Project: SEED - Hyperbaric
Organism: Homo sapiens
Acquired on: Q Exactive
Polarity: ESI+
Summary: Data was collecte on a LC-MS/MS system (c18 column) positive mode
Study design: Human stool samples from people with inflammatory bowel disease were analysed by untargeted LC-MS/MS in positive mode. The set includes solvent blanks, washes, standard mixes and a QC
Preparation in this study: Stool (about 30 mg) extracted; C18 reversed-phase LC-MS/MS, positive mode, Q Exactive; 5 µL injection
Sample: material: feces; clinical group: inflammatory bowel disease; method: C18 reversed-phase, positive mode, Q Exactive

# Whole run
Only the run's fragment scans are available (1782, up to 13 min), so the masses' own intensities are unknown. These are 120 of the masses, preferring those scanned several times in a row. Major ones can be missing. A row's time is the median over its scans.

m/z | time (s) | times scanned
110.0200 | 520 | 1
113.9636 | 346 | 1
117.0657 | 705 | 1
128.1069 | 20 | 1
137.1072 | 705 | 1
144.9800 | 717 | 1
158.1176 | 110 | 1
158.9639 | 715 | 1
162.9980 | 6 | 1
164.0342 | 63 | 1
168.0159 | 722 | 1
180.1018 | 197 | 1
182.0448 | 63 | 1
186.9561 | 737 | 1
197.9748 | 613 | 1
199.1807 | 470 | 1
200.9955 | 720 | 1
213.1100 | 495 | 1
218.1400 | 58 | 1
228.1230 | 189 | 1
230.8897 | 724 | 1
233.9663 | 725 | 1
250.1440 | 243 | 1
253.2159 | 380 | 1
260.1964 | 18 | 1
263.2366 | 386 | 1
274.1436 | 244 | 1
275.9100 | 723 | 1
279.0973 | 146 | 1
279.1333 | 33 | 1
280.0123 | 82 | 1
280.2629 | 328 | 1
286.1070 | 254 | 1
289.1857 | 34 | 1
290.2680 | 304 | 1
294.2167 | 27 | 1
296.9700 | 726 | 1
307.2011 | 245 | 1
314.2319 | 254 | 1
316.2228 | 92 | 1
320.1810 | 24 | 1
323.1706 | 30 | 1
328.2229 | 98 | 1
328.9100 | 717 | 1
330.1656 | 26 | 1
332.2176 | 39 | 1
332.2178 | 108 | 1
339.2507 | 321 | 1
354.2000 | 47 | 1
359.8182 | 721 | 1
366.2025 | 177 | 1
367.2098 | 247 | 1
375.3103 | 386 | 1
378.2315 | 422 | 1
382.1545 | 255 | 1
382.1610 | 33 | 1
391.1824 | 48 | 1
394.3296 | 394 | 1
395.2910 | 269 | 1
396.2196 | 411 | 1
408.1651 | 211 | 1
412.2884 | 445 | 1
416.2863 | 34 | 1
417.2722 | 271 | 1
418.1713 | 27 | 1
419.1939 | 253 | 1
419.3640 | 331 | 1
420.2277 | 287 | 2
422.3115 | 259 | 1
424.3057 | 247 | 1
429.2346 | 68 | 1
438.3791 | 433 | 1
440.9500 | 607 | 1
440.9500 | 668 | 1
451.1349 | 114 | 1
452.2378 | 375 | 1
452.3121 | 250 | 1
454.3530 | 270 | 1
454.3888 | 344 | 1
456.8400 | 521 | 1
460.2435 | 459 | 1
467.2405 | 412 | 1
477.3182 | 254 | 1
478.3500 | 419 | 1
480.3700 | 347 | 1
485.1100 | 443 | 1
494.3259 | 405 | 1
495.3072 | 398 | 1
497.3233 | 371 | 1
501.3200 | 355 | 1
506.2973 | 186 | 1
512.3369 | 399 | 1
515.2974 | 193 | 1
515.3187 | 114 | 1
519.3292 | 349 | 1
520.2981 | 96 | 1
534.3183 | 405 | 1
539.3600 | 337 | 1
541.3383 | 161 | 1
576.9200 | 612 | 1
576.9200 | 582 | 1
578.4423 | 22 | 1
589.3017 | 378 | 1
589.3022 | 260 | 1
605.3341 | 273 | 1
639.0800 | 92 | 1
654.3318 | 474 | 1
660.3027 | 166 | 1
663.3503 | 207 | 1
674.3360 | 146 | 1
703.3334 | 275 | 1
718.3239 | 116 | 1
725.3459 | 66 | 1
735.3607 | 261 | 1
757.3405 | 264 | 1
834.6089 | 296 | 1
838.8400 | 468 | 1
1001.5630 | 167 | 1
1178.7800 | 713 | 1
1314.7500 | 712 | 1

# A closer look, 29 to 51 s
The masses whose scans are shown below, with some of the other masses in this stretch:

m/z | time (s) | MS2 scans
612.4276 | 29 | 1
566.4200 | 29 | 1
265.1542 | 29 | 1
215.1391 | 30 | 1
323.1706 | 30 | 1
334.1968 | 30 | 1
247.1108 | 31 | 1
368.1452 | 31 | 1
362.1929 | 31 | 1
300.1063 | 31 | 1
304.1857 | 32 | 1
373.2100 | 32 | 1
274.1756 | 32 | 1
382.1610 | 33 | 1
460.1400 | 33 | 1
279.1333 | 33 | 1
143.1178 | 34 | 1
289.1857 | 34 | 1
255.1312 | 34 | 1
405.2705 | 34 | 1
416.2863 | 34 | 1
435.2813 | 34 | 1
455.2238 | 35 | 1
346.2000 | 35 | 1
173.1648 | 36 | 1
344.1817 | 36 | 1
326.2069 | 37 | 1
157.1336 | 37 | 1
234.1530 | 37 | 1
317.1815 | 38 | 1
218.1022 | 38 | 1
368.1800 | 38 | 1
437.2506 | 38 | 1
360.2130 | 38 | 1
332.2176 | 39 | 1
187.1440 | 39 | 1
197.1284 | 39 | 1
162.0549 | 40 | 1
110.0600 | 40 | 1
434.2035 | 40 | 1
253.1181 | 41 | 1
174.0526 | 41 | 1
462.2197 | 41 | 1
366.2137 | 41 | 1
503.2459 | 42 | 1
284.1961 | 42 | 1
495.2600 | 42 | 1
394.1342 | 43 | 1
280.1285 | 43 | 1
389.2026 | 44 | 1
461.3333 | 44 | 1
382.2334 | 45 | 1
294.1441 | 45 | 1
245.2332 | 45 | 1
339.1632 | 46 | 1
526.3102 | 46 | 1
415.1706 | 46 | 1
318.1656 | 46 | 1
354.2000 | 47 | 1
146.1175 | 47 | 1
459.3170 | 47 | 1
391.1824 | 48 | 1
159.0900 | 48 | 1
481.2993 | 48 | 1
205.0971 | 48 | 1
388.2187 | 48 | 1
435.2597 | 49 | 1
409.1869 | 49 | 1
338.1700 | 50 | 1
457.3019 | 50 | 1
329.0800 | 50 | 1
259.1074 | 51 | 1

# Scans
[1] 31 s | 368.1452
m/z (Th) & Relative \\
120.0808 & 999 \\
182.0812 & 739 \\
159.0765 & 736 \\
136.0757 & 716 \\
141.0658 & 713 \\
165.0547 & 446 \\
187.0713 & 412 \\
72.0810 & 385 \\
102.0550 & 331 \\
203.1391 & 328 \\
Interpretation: Likely formula C16H21N3O7 ([M+H]+, ion C16H22N3O7+). (p = 0.96).
Peak assignments: 72.0810 = C4H10N+ | 102.0550 = C4H8NO2+ | 120.0808 = C8H10N+ | 136.0757 = C8H10NO+ | 141.0658 = C6H9N2O2+ | 159.0765 = C6H11N2O3+ | 165.0547 = C9H9O3+ | 182.0812 = C9H12NO3+ | 187.0713 = C7H11N2O4+

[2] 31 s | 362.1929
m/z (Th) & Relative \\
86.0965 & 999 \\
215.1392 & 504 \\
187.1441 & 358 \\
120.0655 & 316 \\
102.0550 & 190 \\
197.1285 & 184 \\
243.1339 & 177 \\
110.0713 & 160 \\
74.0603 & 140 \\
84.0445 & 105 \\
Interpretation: Likely formula C15H27N3O7 ([M+H]+, ion C15H28N3O7+). (p = 0.98). Class: Polypeptides.
Chance of each structure for C15H27N3O7 [M+H]+: Leu-Glu-Thr, CC(C)CC(N)C(=O)NC(CCC(=O)O)C(=O)NC(C(=O)O)C(C)O (0.09) | Ile-Glu-Thr, CCC(C)C(N)C(=O)NC(CCC(=O)O)C(=O)NC(C(=O)O)C(C)O (0.05) | Leu-Thr-Glu, CC(C)CC(N)C(=O)NC(C(=O)NC(CCC(=O)O)C(=O)O)C(C)O (0.04) | not listed (0.82)
Peak assignments: 74.0603 = C3H8NO+ | 84.0445 = C4H6NO+ | 86.0965 = C5H12N+ | 102.0550 = C4H8NO2+ | 110.0713 = C5H8N3+ | 120.0655 = C4H10NO3+ | 187.1441 = C9H19N2O2+ | 197.1285 = C10H17N2O2+ | 215.1392 = C10H19N2O3+ | 243.1339 = C11H19N2O4+

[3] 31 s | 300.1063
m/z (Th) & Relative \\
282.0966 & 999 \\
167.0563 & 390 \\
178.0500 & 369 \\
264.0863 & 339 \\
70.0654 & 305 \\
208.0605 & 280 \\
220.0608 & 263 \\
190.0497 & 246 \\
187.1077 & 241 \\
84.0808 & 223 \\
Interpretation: Likely formula C13H17NO7 ([M+H]+, ion C13H18NO7+). (p = 0.91).
Peak assignments: 70.0654 = C4H8N+ | 84.0808 = C5H10N+ | 178.0500 = C9H8NO3+ | 190.0497 = C10H8NO3+ | 208.0605 = C10H10NO4+ loss of C3H8O3 | 220.0608 = C11H10NO4+ | 264.0863 = C13H14NO5+ loss of 2 H2O | 282.0966 = C13H16NO6+ loss of H2O

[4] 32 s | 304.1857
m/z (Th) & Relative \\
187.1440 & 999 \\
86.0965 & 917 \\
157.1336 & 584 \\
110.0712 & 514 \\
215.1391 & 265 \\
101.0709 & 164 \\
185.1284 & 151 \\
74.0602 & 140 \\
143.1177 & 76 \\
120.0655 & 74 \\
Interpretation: Likely formula C13H25N3O5 ([M+H]+, ion C13H26N3O5+). (p = 0.97).
Chance of each structure for C13H25N3O5 [M+H]+: Leu-Ala-Thr, CC(C)CC(N)C(=O)NC(C)C(=O)NC(C(=O)O)C(C)O (0.11) | not listed (0.89)
Peak assignments: 74.0602 = C3H8NO+ | 86.0965 = C5H12N+ | 101.0709 = C4H9N2O+ | 110.0712 = C5H8N3+ | 120.0655 = C4H10NO3+ | 143.1177 = C7H15N2O+ | 157.1336 = C8H17N2O+ | 185.1284 = C9H17N2O2+ | 187.1440 = C9H19N2O2+ | 215.1391 = C10H19N2O3+ loss of C3H7NO2

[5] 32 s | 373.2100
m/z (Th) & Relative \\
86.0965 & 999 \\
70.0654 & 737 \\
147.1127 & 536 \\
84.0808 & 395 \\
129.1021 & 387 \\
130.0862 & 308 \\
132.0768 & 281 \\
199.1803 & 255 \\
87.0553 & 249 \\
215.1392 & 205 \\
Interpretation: Low-mass fragments fit 147.1127 C6H15N2O2+, 87.0553 C3H7N2O+, 86.0965 C5H12N+, 84.0808 C5H10N+, 70.0654 C4H8N+. Formula: undetermined. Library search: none.

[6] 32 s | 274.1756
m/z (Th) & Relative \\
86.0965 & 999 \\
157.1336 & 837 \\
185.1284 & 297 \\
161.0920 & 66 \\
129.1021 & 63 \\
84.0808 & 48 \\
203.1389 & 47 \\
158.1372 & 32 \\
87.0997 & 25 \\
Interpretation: Likely formula C12H23N3O4 ([M+H]+, ion C12H24N3O4+). (p = 0.98). Class: Polypeptides.
Chance of each structure for C12H23N3O4 [M+H]+: Ile-Ala-Ala, CCC(C)C(N)C(=O)NC(C)C(=O)NC(C)C(=O)O (0.15) | Leu-Ala-Ala, CC(C)CC(N)C(=O)NC(C)C(=O)NC(C)C(=O)O (0.11) | not listed (0.74)
Peak assignments: 84.0808 = C5H10N+ | 86.0965 = C5H12N+ | 129.1021 = C6H13N2O+ | 157.1336 = C8H17N2O+ | 161.0920 = C6H13N2O3+ | 185.1284 = C9H17N2O2+ loss of C3H7NO2 | 203.1389 = C9H19N2O3+ loss of C3H5NO

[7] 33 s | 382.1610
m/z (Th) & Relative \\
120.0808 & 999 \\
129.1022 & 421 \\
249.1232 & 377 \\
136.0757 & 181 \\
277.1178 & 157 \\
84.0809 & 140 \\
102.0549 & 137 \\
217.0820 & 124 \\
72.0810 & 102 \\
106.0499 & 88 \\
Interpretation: Likely formula C17H23N3O7 ([M+H]+, ion C17H24N3O7+). (p = 0.97).
Chance of each structure for C17H23N3O7 [M+H]+: Phe-Glu-Ser, NC(Cc1ccccc1)C(=O)NC(CCC(=O)O)C(=O)NC(CO)C(=O)O (0.24) | Glu-Phe-Ser, NC(CCC(=O)O)C(=O)NC(Cc1ccccc1)C(=O)NC(CO)C(=O)O (0.10) | not listed (0.66)
Peak assignments: 72.0810 = C4H10N+ | 84.0809 = C5H10N+ | 102.0549 = C4H8NO2+ | 106.0499 = C3H8NO3+ | 120.0808 = C8H10N+ | 129.1022 = C6H13N2O+ | 136.0757 = C8H10NO+ | 217.0820 = C8H13N2O5+ | 249.1232 = C13H17N2O3+ | 277.1178 = C14H17N2O4+

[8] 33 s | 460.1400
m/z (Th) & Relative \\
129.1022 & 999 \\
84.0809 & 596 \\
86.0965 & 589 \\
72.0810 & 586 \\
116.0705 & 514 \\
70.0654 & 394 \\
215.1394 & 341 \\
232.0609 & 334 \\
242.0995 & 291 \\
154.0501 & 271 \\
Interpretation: Low-mass fragments fit 154.0501 C7H8NO3+, 129.1022 C6H13N2O+, 116.0705 C5H10NO2+, 86.0965 C5H12N+, 84.0809 C5H10N+, 72.0810 C4H10N+, 70.0654 C4H8N+. Formula candidates: C14H26N3O14+ 0.35. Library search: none.

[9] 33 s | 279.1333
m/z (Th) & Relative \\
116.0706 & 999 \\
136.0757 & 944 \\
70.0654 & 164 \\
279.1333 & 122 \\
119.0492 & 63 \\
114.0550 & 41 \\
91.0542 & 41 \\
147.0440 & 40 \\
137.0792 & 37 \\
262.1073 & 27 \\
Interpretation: tyrosyl-proline, C14H18N2O4, [M+H]+, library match (level 2). SMILES c1cc(O)ccc1CC(N)C(=O)N1CCCC1C(=O)O Isomers are not excluded.
Peak assignments: 70.0654 = C4H8N+ pyrrolinium (proline/pyrrolidine immonium) | 91.0542 = C7H7+ benzyl/tropylium | 114.0550 = C5H8NO2+ | 116.0706 = C5H10NO2+ | 119.0492 = C8H7O+ | 136.0757 = C8H10NO+ tyrosine immonium | 147.0440 = C9H7O2+ | 262.1073 = C14H16NO4+ loss of NH3 | 279.1333 = precursor

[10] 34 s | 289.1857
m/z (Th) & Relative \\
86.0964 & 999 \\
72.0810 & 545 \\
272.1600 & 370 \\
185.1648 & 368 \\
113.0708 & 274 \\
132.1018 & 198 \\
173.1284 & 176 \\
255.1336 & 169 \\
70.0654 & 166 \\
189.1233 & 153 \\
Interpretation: The ion is C12H25N4O4+. (p = 0.99).
Peak assignments: 70.0654 = C4H8N+ | 72.0810 = C4H10N+ | 86.0964 = C5H12N+ | 113.0708 = C5H9N2O+ | 132.1018 = C6H14NO2+ | 173.1284 = C8H17N2O2+ | 185.1648 = C10H21N2O+ | 189.1233 = C8H17N2O3+ | 272.1600 = C12H22N3O4+ loss of NH3

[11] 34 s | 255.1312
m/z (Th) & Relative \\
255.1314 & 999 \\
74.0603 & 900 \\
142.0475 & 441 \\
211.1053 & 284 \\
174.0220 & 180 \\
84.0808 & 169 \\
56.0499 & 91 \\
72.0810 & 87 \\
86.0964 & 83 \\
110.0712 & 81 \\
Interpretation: Likely formula C10H20N2O4 ([M+Na]+, ion C10H20N2NaO4+). This ion alone may not settle the call. (p = 0.90).
Peak assignments: 56.0499 = C3H6N+ | 72.0810 = C4H10N+ | 74.0603 = C3H8NO+ | 84.0808 = C5H10N+ | 86.0964 = C5H12N+ | 142.0475 = C4H9NNaO3+ | 211.1053 = C8H16N2NaO3+ loss of C2H4O | 255.1314 = precursor

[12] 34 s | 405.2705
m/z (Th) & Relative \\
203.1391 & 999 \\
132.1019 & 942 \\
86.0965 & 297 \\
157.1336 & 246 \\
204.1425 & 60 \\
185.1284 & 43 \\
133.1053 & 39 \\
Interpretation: The ion is C18H37N4O6+. (p = 0.93).
Peak assignments: 86.0965 = C5H12N+ | 132.1019 = C6H14NO2+ | 157.1336 = C8H17N2O+ | 185.1284 = C9H17N2O2+ | 203.1391 = C9H19N2O3+

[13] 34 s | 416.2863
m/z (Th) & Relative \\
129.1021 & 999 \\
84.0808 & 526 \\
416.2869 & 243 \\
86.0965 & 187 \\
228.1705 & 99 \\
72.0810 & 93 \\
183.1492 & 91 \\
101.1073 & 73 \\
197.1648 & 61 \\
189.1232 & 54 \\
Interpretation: Likely formula C19H37N5O5 ([M+H]+, ion C19H38N5O5+). (p = 0.97). Class: Carboxylic acids and derivatives.
Chance of each structure for C19H37N5O5 [M+H]+: CC(NC(=O)C(NC(=O)C(NC(=O)C(N)CCCCN)C(C)C)C(C)C)C(=O)O (in silico) (0.19) | not listed (0.81)
Peak assignments: 72.0810 = C4H10N+ | 84.0808 = C5H10N+ | 86.0965 = C5H12N+ | 101.1073 = C5H13N2+ | 129.1021 = C6H13N2O+ | 183.1492 = C10H19N2O+ | 189.1232 = C8H17N2O3+ | 197.1648 = C11H21N2O+ | 228.1705 = C11H22N3O2+ | 416.2869 = precursor

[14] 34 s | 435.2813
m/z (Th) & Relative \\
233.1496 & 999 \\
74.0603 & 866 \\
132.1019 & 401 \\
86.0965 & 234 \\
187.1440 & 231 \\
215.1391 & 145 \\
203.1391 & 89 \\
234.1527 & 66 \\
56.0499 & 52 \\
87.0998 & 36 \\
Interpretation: Low-mass fragments fit 86.0965 C5H12N+, 74.0603 C3H8NO+, 56.0499 C3H6N+. Formula candidates: C19H39N4O7+ 0.40. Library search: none.

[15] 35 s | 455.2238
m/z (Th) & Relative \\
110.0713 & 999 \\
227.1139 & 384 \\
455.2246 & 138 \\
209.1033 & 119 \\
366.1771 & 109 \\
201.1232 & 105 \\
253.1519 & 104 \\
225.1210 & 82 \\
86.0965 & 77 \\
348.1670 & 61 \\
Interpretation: Likely formula C19H30N6O7 ([M+H]+, ion C19H31N6O7+). (p = 0.96). Class: Polypeptides.
Chance of each structure for C19H30N6O7 [M+H]+: CC(C)CC(NC(=O)C(N)CC(=O)O)C(=O)NC(Cc1cnc[nH]1)C(=O)NC(C)C(=O)O (in silico) (0.08) | CCC(C)C(NC(=O)C(N)CC(=O)O)C(=O)NC(Cc1cnc[nH]1)C(=O)NC(C)C(=O)O (in silico) (0.06) | not listed (0.86)
Peak assignments: 86.0965 = C5H12N+ | 110.0713 = C5H8N3+ | 201.1232 = C9H17N2O3+ | 209.1033 = C9H13N4O2+ | 227.1139 = C9H15N4O3+ | 348.1670 = C16H22N5O4+ | 366.1771 = C16H24N5O5+ loss of C3H7NO2 | 455.2246 = precursor

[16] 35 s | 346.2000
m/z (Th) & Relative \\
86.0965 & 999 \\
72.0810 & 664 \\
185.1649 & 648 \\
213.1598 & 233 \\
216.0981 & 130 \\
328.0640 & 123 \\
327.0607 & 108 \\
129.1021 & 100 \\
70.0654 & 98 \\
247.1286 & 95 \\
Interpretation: Low-mass fragments fit 86.0965 C5H12N+, 72.0810 C4H10N+, 70.0654 C4H8N+. Formula: undetermined. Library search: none.

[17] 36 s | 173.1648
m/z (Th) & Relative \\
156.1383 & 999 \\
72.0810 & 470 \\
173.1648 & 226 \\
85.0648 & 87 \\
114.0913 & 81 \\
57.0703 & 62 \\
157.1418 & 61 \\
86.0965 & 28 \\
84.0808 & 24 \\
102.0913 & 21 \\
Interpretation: Likely formula C9H20N2O ([M+H]+, ion C9H21N2O+). (p = 0.99). Class: Carboximidic acids and derivatives.
Peak assignments: 57.0703 = C4H9+ | 72.0810 = C4H10N+ | 85.0648 = C5H9O+ loss of C4H12N2 | 114.0913 = C6H12NO+ loss of C3H9N | 156.1383 = C9H18NO+ loss of NH3 | 173.1648 = precursor

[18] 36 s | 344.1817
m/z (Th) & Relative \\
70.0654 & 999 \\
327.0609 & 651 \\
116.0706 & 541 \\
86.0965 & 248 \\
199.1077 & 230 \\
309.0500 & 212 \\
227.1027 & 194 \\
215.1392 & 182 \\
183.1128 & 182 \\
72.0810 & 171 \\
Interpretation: Likely formula C15H25N3O6 ([M+H]+, ion C15H26N3O6+). (p = 0.80).
Chance of each structure for C15H25N3O6 [M+H]+: Pro-Glu-Val, CC(C)C(NC(=O)C(CCC(=O)O)NC(=O)C1CCCN1)C(=O)O (0.14) | Glu-Val-Pro, CC(C)C(NC(=O)C(N)CCC(=O)O)C(=O)N1CCCC1C(=O)O (0.12) | Asp-Leu-Pro, CC(C)CC(NC(=O)C(N)CC(=O)O)C(=O)N1CCCC1C(=O)O (0.09) | Leu-Asp-Pro, CC(C)CC(N)C(=O)NC(CC(=O)O)C(=O)N1CCCC1C(=O)O (0.07) | Asp-Ile-Pro, CCC(C)C(NC(=O)C(N)CC(=O)O)C(=O)N1CCCC1C(=O)O (0.05) | not listed (0.53)
Peak assignments: 70.0654 = C4H8N+ | 72.0810 = C4H10N+ | 86.0965 = C5H12N+ | 116.0706 = C5H10NO2+ | 183.1128 = C9H15N2O2+ | 199.1077 = C9H15N2O3+ | 215.1392 = C10H19N2O3+ | 227.1027 = C10H15N2O4+

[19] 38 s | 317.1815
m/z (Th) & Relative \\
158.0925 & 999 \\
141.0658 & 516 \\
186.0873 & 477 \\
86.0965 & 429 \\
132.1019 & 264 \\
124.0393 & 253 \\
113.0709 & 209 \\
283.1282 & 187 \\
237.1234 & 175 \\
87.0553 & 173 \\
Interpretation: Likely formula C13H24N4O5 ([M+H]+, ion C13H25N4O5+). (p = 0.99). Class: Polypeptides.
Chance of each structure for C13H24N4O5 [M+H]+: Asn-Ala-Ile, CCC(C)C(NC(=O)C(C)NC(=O)C(N)CC(N)=O)C(=O)O (0.11) | Asn-Ala-Leu, CC(C)CC(NC(=O)C(C)NC(=O)C(N)CC(N)=O)C(=O)O (0.11) | not listed (0.78)
Peak assignments: 86.0965 = C5H12N+ | 87.0553 = C3H7N2O+ | 113.0709 = C5H9N2O+ | 124.0393 = C6H6NO2+ | 132.1019 = C6H14NO2+ | 141.0658 = C6H9N2O2+ | 158.0925 = C6H12N3O2+ | 186.0873 = C7H12N3O3+ | 237.1234 = C12H17N2O3+

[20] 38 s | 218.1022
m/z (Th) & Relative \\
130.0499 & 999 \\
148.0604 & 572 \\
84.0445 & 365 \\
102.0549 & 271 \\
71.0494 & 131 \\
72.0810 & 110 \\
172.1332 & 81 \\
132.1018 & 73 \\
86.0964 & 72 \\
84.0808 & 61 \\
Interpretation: Likely formula C9H15NO5 ([M+H]+, ion C9H16NO5+). (p = 0.97). Class: Carboxylic acids and derivatives.
Chance of each structure for C9H15NO5 [M+H]+: 2-(butanoylamino)pentanedioic acid, CCCC(=O)NC(CCC(=O)O)C(=O)O (0.43) | not listed (0.57)
Peak assignments: 71.0494 = C4H7O+ | 72.0810 = C4H10N+ | 84.0445 = C4H6NO+ | 84.0808 = C5H10N+ | 86.0964 = C5H12N+ | 102.0549 = C4H8NO2+ | 130.0499 = C5H8NO3+ loss of C4H8O2 | 132.1018 = C6H14NO2+ loss of C3H2O3 | 148.0604 = C5H10NO4+ loss of C4H6O

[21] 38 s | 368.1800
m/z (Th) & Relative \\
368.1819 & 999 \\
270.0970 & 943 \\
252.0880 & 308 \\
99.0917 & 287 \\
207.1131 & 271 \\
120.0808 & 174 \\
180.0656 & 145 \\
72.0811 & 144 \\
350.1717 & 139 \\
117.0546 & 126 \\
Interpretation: Low-mass fragments fit 120.0808 C8H10N+, 117.0546 C5H9O3+, 99.0917 C5H11N2+, 72.0811 C4H10N+. Formula candidates: C17H26N3O6+ 0.25. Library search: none.

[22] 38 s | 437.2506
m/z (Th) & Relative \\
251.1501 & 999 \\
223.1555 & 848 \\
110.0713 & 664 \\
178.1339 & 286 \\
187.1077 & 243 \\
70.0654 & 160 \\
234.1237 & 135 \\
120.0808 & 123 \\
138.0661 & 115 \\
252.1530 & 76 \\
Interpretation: Likely formula C20H32N6O5 ([M+H]+, ion C20H33N6O5+). (p = 0.97). Class: Polypeptides.
Chance of each structure for C20H32N6O5 [M+H]+: CCC(C)C(NC(=O)C(N)Cc1cnc[nH]1)C(=O)N1CCCC1C(=O)NC(C)C(=O)O (in silico) (0.09) | CC(C)CC(NC(=O)C(N)Cc1cnc[nH]1)C(=O)N1CCCC1C(=O)NC(C)C(=O)O (in silico) (0.04) | not listed (0.87)
Peak assignments: 70.0654 = C4H8N+ | 110.0713 = C5H8N3+ | 120.0808 = C8H10N+ | 138.0661 = C6H8N3O+ | 178.1339 = C10H16N3+ | 187.1077 = C8H15N2O3+ | 223.1555 = C11H19N4O+ | 234.1237 = C12H16N3O2+ | 251.1501 = C12H19N4O2+

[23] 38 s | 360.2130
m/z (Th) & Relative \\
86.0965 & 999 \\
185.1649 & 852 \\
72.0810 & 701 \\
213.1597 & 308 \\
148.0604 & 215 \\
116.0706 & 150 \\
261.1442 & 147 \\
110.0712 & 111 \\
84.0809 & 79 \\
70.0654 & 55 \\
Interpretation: Likely formula C16H29N3O6 ([M+H]+, ion C16H30N3O6+). (p = 0.95). Class: Polypeptides.
Chance of each structure for C16H29N3O6 [M+H]+: Ile-Val-Glu, CCC(C)C(N)C(=O)NC(C(=O)NC(CCC(=O)O)C(=O)O)C(C)C (0.48) | Leu-Val-Glu, CC(C)CC(N)C(=O)NC(C(=O)NC(CCC(=O)O)C(=O)O)C(C)C (0.06) | Val-Ile-Glu, CCC(C)C(NC(=O)C(N)C(C)C)C(=O)NC(CCC(=O)O)C(=O)O (0.04) | not listed (0.42)
Peak assignments: 70.0654 = C4H8N+ | 72.0810 = C4H10N+ | 84.0809 = C5H10N+ | 86.0965 = C5H12N+ | 110.0712 = C5H8N3+ | 116.0706 = C5H10NO2+ | 148.0604 = C5H10NO4+ | 185.1649 = C10H21N2O+ | 213.1597 = C11H21N2O2+ | 261.1442 = C11H21N2O5+ loss of C5H9NO

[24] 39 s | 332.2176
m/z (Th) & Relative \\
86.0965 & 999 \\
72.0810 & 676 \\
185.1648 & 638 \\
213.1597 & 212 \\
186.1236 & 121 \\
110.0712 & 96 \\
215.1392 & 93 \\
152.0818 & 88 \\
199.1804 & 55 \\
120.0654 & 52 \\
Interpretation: Likely formula C15H29N3O5 ([M+H]+, ion C15H30N3O5+). (p = 0.98).
Chance of each structure for C15H29N3O5 [M+H]+: Leu-Val-Thr, CC(C)CC(N)C(=O)NC(C(=O)NC(C(=O)O)C(C)O)C(C)C (0.09) | Ile-Val-Thr, CCC(C)C(N)C(=O)NC(C(=O)NC(C(=O)O)C(C)O)C(C)C (0.03) | not listed (0.88)
Peak assignments: 72.0810 = C4H10N+ | 86.0965 = C5H12N+ | 110.0712 = C5H8N3+ | 120.0654 = C4H10NO3+ | 152.0818 = C7H10N3O+ | 185.1648 = C10H21N2O+ | 186.1236 = C8H16N3O2+ | 199.1804 = C11H23N2O+ | 213.1597 = C11H21N2O2+ | 215.1392 = C10H19N2O3+

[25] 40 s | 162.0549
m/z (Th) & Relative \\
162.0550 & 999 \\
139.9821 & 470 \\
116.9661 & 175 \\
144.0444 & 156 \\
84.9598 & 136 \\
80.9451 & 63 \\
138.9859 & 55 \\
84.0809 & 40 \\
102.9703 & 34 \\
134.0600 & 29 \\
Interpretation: Reads as magnesium adduct ion (MgC3H12N3OS+). (p = 0.56)

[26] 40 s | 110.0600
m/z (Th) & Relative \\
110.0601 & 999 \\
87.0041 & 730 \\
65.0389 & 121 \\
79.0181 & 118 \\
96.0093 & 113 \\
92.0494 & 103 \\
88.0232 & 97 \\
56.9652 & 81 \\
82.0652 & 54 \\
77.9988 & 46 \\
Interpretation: The ion is C6H8NO+. May be an in-source fragment.

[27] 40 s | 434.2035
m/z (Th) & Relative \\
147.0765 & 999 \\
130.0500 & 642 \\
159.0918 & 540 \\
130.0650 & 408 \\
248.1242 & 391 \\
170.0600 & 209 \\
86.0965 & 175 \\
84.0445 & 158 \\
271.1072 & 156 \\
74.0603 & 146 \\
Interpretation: [M+H]+ of C20H27N5O6; probably CC(O)C(NC(=O)C(N)Cc1c[nH]c2ccccc12)C(=O)NC(CCC(N)=O)C(=O)O or a near isomer. (p = 0.74). Class: Polypeptides.
Peak assignments: 74.0603 = C3H8NO+ | 84.0445 = C4H6NO+ | 86.0965 = C5H12N+ | 130.0500 = C5H8NO3+ | 130.0650 = C9H8N+ | 147.0765 = C5H11N2O3+ | 159.0918 = C10H11N2+ | 170.0600 = C11H8NO+ | 248.1242 = C9H18N3O5+ | 271.1072 = C15H15N2O3+

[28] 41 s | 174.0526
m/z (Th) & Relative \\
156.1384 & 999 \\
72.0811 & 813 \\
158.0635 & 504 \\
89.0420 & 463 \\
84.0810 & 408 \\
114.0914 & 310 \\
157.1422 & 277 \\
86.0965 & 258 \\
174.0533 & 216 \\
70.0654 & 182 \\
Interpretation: The ion is C8H9NNaO2+. This ion alone may not settle the call. Much of the strong signal is not assigned to this ion.

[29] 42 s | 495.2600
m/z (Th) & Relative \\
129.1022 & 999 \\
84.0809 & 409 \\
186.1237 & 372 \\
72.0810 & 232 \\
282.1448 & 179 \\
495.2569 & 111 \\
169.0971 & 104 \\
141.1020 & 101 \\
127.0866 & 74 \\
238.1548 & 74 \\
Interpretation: Low-mass fragments fit 129.1022 C6H13N2O+, 127.0866 C6H11N2O+, 84.0809 C5H10N+, 72.0810 C4H10N+. Formula candidates: C27H35N4O5+ 0.10. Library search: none.

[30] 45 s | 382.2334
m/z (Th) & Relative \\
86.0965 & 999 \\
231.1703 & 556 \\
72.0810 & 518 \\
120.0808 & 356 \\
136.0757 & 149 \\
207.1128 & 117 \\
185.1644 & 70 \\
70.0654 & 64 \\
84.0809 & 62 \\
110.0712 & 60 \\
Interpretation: Best ion formula, uncertain: C19H32N3O5+. (p = 0.53).
Peak assignments: 70.0654 = C4H8N+ | 72.0810 = C4H10N+ | 84.0809 = C5H10N+ | 86.0965 = C5H12N+ | 110.0712 = C5H8N3+ | 120.0808 = C8H10N+ | 136.0757 = C8H10NO+ | 185.1644 = C10H21N2O+ | 207.1128 = C11H15N2O2+ | 231.1703 = C11H23N2O3+

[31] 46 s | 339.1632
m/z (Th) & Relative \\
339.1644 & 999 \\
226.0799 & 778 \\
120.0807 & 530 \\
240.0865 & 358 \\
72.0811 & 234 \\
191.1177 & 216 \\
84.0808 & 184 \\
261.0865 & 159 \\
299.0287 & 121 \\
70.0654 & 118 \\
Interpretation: Likely formula C13H24N4O5 ([M+Na]+, ion C13H24N4NaO5+). This ion alone may not settle the call. (p = 0.78).
Peak assignments: 70.0654 = C4H8N+ | 72.0811 = C4H10N+ | 84.0808 = C5H10N+ | 120.0807 = C8H10N+ | 191.1177 = C11H15N2O+ | 226.0799 = C7H13N3NaO4+ | 240.0865 = C11H14NO5+ | 339.1644 = precursor

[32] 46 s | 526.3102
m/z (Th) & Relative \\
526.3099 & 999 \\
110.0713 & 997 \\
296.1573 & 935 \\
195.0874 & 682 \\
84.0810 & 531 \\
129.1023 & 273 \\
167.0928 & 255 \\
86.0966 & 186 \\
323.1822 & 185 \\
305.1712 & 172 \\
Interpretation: Best ion formula, uncertain: C22H40N9O6+. (p = 0.55).
Peak assignments: 84.0810 = C5H10N+ | 86.0966 = C5H12N+ | 110.0713 = C5H8N3+ | 129.1023 = C6H13N2O+ | 167.0928 = C7H11N4O+ | 323.1822 = C14H23N6O3+ | 526.3099 = precursor

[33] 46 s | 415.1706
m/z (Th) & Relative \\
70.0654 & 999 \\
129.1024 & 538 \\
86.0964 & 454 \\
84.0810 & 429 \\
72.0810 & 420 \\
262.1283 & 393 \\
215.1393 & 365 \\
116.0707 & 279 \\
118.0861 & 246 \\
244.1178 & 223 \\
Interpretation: Formula candidates: C18H27N2O9+ 0.53. Under C18H27N2O9+: fragment formulas: 262.1283 C11H20NO6+, 244.1178 C11H18NO5+, 215.1393 C10H19N2O3+, 129.1024 C6H13N2O+, 118.0861 C5H12NO2+, 116.0707 C5H10NO2+, 86.0964 C5H12N+, 84.0810 C5H10N+, 72.0810 C4H10N+, 70.0654 C4H8N+. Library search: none.

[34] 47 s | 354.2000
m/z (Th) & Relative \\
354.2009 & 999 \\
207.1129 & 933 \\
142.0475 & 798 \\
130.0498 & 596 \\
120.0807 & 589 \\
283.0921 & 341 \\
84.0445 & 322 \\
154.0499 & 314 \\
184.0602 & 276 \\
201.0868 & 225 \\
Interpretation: Low-mass fragments fit 154.0499 C7H8NO3+, 130.0498 C5H8NO3+, 120.0807 C8H10N+, 84.0445 C4H6NO+. Formula: undetermined. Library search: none.

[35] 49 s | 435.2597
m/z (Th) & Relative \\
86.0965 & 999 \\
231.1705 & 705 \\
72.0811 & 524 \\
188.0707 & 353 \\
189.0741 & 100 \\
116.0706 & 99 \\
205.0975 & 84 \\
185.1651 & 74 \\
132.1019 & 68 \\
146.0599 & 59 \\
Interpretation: Low-mass fragments fit 116.0706 C5H10NO2+, 86.0965 C5H12N+, 72.0811 C4H10N+. Formula candidates: C22H35N4O5+ 0.20. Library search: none.

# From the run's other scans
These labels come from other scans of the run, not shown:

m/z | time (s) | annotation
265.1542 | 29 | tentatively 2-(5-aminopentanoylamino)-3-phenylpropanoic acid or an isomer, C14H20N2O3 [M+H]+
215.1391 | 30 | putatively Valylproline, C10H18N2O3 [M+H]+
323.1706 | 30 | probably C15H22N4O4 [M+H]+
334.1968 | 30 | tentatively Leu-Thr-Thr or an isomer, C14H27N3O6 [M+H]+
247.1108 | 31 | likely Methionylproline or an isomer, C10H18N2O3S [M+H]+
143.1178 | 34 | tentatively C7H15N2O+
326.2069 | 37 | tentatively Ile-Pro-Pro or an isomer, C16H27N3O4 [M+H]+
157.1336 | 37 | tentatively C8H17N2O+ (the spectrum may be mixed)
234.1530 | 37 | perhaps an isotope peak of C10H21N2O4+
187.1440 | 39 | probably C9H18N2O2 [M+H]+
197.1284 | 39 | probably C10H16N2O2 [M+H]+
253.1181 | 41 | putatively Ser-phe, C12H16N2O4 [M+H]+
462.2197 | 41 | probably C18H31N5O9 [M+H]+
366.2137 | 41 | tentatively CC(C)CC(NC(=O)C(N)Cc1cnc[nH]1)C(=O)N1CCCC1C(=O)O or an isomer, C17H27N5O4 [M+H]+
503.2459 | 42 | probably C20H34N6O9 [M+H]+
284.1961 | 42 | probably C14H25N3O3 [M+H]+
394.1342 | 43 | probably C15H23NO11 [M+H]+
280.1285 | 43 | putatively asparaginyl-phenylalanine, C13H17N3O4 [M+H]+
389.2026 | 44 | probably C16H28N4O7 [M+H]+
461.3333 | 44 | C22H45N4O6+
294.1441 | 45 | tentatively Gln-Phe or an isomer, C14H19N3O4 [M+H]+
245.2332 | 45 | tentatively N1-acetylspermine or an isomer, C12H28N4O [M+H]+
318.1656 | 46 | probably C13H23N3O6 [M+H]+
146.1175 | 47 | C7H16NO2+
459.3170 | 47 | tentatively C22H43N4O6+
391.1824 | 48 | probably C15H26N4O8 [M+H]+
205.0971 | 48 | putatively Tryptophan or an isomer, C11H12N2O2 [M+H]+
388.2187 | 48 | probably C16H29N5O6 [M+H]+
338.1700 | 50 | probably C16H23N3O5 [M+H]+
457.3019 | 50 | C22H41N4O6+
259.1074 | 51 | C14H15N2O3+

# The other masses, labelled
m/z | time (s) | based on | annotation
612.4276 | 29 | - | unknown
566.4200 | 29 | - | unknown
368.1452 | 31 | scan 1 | probably C16H21N3O7 [M+H]+
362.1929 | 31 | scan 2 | probably C15H27N3O7 [M+H]+
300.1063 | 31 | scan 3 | probably C13H17NO7 [M+H]+
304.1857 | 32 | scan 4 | probably C13H25N3O5 [M+H]+
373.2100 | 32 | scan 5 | unknown
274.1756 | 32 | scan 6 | probably C12H23N3O4 [M+H]+
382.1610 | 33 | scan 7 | probably C17H23N3O7 [M+H]+
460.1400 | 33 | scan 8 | unknown
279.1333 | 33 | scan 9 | putatively tyrosyl-proline, C14H18N2O4 [M+H]+
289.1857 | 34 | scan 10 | C12H25N4O4+
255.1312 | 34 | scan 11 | probably C10H20N2O4 [M+Na]+
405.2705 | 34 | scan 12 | C18H37N4O6+
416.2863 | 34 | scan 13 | probably C19H37N5O5 [M+H]+
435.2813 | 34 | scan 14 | unknown
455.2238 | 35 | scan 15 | probably C19H30N6O7 [M+H]+
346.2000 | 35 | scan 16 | unknown
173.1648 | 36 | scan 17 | probably C9H20N2O [M+H]+
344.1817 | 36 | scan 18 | probably C15H25N3O6 [M+H]+
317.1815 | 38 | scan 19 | probably C13H24N4O5 [M+H]+
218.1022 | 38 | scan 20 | probably C9H15NO5 [M+H]+
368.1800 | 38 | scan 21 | unknown
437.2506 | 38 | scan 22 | probably C20H32N6O5 [M+H]+
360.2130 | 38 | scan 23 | probably C16H29N3O6 [M+H]+
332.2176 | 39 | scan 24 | probably C15H29N3O5 [M+H]+
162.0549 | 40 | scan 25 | probably a magnesium adduct ion
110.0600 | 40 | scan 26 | probably C6H8NO+
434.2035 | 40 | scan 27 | likely CC(O)C(NC(=O)C(N)Cc1c[nH]c2ccccc12)C(=O)NC(CCC(N)=O)C(=O)O or an isomer, C20H27N5O6 [M+H]+
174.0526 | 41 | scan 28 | probably C8H9NNaO2+ (the spectrum may be mixed)
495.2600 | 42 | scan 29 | unknown
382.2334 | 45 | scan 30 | tentatively C19H32N3O5+
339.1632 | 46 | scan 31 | probably C13H24N4O5 [M+Na]+
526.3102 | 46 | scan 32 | tentatively C22H40N9O6+
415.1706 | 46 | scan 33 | unknown
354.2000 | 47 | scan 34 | unknown
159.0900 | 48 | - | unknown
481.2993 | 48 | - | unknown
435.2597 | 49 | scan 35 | unknown
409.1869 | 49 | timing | probably [2M+H]+ of the molecule that gives 205.0971 (putatively Tryptophan or an isomer)
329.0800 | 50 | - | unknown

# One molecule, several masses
- At 48 s, 2 masses probably come from one molecule, putatively Tryptophan or an isomer (C11H12N2O2): 205.0971 [M+H]+ and 409.1869 [2M+H]+.